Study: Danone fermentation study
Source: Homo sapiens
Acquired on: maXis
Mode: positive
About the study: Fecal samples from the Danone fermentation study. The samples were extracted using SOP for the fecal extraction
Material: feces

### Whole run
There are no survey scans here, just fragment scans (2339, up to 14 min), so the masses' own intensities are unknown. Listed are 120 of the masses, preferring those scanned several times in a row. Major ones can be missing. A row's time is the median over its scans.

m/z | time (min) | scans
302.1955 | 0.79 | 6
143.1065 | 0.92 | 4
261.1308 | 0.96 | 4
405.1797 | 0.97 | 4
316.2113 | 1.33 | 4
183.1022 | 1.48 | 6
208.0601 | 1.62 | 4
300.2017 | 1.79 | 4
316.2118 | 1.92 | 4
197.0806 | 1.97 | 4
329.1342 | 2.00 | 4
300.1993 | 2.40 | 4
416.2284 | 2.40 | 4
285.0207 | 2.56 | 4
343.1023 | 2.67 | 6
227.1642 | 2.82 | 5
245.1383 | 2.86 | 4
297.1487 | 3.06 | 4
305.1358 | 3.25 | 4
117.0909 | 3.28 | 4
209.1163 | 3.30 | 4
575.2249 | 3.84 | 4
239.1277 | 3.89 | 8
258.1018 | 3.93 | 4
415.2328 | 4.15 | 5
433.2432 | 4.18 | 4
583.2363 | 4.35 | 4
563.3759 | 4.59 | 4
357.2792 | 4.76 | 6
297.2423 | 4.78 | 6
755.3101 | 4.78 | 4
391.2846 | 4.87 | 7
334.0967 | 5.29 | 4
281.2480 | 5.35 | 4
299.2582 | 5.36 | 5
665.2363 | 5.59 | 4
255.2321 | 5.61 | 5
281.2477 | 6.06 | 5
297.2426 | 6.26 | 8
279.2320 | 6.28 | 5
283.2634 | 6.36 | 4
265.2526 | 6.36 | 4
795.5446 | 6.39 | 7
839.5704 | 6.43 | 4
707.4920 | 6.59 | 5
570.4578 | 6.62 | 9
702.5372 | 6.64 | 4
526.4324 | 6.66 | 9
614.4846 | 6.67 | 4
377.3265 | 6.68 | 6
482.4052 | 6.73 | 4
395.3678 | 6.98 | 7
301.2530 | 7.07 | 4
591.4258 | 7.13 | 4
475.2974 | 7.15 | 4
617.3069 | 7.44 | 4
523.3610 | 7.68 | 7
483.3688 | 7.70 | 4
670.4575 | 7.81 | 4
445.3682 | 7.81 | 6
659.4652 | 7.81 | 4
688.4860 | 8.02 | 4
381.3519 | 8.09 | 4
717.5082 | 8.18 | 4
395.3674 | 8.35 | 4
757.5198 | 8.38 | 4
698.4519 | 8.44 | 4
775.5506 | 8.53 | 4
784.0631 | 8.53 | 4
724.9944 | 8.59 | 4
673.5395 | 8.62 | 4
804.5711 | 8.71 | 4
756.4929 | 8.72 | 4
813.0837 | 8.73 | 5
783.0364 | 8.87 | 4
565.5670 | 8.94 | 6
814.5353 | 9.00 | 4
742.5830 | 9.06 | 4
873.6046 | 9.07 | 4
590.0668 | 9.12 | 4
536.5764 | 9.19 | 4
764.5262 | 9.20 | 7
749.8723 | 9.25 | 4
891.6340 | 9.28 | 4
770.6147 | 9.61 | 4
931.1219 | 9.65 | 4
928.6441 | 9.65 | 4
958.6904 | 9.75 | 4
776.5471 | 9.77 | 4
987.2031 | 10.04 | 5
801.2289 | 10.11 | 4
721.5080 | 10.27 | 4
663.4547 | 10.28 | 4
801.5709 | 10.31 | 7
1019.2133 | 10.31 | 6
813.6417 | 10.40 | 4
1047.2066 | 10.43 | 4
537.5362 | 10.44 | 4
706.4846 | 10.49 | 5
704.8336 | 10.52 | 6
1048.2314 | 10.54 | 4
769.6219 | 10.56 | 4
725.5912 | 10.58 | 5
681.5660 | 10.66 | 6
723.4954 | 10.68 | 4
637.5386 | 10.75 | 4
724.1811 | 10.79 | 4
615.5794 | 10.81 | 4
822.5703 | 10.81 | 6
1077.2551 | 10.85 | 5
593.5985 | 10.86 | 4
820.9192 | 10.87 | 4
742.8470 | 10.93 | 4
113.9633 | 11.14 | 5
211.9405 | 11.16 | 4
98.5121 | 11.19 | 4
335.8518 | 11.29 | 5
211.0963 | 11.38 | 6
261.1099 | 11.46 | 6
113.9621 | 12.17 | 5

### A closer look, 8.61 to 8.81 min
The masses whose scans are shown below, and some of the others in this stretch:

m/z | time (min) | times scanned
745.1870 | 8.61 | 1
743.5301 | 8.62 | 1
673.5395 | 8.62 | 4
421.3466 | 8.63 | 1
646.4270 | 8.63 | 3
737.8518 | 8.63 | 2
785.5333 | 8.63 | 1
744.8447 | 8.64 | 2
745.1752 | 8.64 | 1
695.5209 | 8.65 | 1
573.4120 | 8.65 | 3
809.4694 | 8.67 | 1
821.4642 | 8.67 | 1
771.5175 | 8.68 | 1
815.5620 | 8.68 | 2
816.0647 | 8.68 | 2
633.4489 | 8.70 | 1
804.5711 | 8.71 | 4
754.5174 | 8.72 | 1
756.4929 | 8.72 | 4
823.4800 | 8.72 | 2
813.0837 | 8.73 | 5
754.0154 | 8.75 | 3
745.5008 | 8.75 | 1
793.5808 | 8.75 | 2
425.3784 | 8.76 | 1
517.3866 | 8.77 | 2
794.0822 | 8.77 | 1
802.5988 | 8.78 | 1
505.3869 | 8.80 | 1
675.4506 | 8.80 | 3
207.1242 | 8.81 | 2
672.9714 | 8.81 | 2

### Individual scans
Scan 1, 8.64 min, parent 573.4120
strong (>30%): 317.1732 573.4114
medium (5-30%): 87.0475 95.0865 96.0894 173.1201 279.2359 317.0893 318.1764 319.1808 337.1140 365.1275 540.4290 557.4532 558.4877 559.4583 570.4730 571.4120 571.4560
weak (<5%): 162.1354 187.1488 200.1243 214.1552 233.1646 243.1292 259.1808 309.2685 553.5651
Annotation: Ion formula probably C33H58NaO6+.

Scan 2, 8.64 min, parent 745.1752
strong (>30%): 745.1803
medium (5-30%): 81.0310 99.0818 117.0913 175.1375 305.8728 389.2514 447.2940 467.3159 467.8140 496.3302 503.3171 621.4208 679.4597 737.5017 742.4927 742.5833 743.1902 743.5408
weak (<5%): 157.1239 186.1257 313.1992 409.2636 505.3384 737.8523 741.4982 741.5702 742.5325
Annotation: Small ions: 117.0913 C6H13O2+.

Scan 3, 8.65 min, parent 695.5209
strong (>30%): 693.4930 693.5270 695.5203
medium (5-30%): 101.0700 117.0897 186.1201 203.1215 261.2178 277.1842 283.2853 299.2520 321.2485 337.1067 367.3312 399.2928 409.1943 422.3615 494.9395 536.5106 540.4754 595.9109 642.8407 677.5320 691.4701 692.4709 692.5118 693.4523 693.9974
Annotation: Ion formula C42H72NaO6+; adduct and structure open. This ion alone may not settle the call.

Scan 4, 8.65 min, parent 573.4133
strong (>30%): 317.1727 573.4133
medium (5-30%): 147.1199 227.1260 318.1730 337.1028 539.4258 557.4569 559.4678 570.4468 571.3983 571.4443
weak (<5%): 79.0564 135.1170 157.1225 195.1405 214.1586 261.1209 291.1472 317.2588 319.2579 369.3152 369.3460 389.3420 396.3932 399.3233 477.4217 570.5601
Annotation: Ion formula probably C35H57O6+. This scan alone may not settle the call. (p = 0.81).
Peak assignments:
- 157.1225 C9H17O2+
- 317.1727 C19H25O4+
- 369.3152 C26H41O+
- 399.3233 C27H43O2+
- 573.4133 precursor

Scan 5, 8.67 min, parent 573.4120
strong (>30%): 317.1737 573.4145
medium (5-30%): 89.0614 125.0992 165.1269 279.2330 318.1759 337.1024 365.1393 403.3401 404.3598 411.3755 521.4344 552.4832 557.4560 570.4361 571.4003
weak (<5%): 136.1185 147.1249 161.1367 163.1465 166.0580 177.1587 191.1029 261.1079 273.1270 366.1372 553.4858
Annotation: Ion formula probably C33H58NaO6+.

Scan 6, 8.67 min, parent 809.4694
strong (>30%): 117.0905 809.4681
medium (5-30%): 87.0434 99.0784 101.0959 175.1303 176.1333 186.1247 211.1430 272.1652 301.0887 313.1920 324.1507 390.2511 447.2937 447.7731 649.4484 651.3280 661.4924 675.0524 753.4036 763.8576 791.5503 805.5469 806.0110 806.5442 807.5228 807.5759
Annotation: Ion formula probably C43H69O14+. This scan alone may not settle the call.

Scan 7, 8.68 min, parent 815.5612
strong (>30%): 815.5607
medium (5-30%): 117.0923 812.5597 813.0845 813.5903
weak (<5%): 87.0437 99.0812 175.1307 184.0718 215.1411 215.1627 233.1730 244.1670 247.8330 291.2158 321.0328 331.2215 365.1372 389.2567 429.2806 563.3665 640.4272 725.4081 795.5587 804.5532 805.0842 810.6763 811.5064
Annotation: Ion formula probably C42H82NNaO10P+. What was isolated is the M+1 isotope of that ion.

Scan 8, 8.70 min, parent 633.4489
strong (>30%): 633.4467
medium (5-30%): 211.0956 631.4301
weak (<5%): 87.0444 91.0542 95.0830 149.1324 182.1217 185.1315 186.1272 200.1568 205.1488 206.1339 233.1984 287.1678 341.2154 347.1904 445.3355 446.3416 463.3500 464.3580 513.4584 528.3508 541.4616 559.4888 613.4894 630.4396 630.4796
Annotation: Ion formula probably C39H62NaO5+. This ion alone may not settle the call.

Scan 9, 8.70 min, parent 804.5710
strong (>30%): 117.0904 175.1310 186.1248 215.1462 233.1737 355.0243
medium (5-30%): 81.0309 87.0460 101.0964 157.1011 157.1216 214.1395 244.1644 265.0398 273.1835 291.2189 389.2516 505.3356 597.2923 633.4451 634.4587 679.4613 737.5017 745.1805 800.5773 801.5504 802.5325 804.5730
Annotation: Small ions: 157.1011 C12H13+, 101.0964 C6H13O+.

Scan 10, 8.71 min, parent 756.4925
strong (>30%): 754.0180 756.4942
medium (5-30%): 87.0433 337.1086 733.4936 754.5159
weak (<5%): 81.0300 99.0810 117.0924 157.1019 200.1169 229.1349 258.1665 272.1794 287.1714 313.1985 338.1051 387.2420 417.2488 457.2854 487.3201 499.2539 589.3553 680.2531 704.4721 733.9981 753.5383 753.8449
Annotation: Small ions: 99.0810 C6H11O+, 87.0433 C4H7O2+.

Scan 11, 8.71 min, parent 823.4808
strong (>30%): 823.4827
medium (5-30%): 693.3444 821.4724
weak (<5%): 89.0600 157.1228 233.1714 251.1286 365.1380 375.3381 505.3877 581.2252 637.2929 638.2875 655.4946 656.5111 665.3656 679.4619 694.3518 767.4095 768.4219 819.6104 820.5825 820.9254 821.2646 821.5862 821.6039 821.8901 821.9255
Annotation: Ion formula probably C42H72NaO14+. This scan alone may not settle the call.

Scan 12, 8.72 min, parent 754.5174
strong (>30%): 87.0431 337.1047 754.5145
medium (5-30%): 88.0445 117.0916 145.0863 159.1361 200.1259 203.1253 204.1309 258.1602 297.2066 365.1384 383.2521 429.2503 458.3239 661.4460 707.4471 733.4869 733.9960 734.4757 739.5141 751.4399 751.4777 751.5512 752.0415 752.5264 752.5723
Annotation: Small ions: 145.0863 C7H13O3+, 87.0431 C4H7O2+.

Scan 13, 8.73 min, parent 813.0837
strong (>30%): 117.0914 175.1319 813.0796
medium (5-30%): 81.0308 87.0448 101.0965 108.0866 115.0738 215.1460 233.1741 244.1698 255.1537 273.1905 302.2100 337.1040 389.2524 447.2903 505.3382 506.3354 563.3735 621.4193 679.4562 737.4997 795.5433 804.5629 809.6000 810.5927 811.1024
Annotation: Small ions: 117.0914 C6H13O2+, 101.0965 C6H13O+.

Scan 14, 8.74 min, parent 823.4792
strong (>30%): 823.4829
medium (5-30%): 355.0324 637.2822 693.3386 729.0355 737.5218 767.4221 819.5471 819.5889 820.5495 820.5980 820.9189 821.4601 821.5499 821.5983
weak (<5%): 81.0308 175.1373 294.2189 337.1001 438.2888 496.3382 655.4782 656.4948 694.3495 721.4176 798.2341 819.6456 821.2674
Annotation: Ion formula probably C42H72NaO14+. This scan alone may not settle the call.

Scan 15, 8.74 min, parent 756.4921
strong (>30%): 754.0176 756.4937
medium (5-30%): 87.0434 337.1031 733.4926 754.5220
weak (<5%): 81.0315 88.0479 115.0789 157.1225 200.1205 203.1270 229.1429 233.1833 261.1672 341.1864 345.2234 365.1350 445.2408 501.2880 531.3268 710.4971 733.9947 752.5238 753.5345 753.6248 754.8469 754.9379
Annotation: Small ions: 157.1225 C9H17O2+, 87.0434 C4H7O2+.

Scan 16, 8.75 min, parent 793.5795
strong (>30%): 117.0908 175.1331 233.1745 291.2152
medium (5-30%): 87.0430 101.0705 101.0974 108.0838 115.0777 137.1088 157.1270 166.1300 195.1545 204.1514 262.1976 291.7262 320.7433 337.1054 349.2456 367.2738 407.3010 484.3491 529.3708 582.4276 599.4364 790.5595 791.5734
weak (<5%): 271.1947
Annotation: Small ions: 117.0908 C6H13O2+, 101.0705 C4H9N2O+.

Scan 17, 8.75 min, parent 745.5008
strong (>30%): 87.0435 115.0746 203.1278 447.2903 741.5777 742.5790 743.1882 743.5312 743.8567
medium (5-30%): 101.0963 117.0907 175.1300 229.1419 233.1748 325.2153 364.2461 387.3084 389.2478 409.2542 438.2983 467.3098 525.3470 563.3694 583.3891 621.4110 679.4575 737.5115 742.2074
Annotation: Small ions: 117.0907 C6H13O2+, 101.0963 C6H13O+, 87.0435 C4H7O2+.

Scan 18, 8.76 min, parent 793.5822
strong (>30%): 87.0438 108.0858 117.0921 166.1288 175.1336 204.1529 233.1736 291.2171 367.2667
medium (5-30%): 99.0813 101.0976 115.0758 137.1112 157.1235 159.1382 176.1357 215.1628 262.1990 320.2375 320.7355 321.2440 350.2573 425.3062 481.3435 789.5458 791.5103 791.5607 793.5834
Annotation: Small ions: 159.1382 C9H19O2+, 115.0758 C6H11O2+, 87.0438 C4H7O2+.

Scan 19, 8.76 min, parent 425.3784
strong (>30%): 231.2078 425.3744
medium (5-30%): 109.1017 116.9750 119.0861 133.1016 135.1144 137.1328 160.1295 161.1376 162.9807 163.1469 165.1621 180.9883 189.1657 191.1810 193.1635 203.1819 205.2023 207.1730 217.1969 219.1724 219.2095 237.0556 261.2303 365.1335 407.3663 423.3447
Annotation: Ion formula probably C30H49O+.

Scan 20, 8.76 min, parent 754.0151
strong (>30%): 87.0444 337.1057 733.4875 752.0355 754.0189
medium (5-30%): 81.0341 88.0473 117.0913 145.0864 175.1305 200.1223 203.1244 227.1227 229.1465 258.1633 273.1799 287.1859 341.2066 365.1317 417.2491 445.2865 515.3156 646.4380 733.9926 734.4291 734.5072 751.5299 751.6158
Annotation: Small ions: 117.0913 C6H13O2+, 87.0444 C4H7O2+.

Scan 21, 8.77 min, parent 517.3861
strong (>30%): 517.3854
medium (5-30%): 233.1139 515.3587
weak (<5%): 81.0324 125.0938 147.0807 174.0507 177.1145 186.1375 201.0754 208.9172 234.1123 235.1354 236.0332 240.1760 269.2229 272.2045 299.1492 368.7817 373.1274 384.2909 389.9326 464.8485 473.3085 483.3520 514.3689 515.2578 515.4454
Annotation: Ion formula C30H54NaO5+; adduct and structure open. This scan alone may not settle the call.

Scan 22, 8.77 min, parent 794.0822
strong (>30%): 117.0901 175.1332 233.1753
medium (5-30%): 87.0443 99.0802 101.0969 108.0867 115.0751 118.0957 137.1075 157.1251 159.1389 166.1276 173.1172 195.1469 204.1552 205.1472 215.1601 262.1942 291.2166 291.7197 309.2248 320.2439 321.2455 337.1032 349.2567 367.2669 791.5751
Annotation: Small ions: 173.1172 C9H17O3+, 137.1075 C8H13N2+, 115.0751 C6H11O2+, 99.0802 C6H11O+, 87.0443 C4H7O2+.

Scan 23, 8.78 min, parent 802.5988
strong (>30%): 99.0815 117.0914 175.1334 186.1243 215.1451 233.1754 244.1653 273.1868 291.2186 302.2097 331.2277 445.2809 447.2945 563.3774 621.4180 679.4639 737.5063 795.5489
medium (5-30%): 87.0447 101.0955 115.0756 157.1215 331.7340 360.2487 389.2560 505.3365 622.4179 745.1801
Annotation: Small ions: 117.0914 C6H13O2+, 115.0756 C6H11O2+.

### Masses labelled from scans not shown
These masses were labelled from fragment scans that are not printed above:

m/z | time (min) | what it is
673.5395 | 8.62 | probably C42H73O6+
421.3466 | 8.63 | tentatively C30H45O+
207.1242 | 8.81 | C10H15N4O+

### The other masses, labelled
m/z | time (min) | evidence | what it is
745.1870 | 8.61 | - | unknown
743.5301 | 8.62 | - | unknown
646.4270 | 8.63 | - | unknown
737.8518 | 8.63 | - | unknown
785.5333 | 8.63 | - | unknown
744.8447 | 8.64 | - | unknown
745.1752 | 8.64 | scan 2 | unknown
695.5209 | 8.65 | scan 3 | probably C42H72NaO6+
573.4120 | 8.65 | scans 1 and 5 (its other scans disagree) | tentatively C33H58NaO6+
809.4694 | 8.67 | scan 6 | tentatively C43H69O14+
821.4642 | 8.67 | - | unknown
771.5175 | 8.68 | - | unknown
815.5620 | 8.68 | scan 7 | perhaps an isotope peak of C42H82NNaO10P+
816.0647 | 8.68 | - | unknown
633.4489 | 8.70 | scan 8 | tentatively C39H62NaO5+
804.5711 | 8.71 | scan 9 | unknown
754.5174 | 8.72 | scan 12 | unknown
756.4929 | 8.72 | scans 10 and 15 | unknown
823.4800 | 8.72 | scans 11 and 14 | tentatively C42H72NaO14+
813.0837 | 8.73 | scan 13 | unknown
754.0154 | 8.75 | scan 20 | unknown
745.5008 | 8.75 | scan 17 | unknown
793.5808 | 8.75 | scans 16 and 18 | unknown
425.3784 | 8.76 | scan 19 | tentatively C30H49O+
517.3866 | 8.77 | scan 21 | probably C30H54NaO5+
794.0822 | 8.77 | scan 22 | unknown
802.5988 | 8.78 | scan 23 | unknown
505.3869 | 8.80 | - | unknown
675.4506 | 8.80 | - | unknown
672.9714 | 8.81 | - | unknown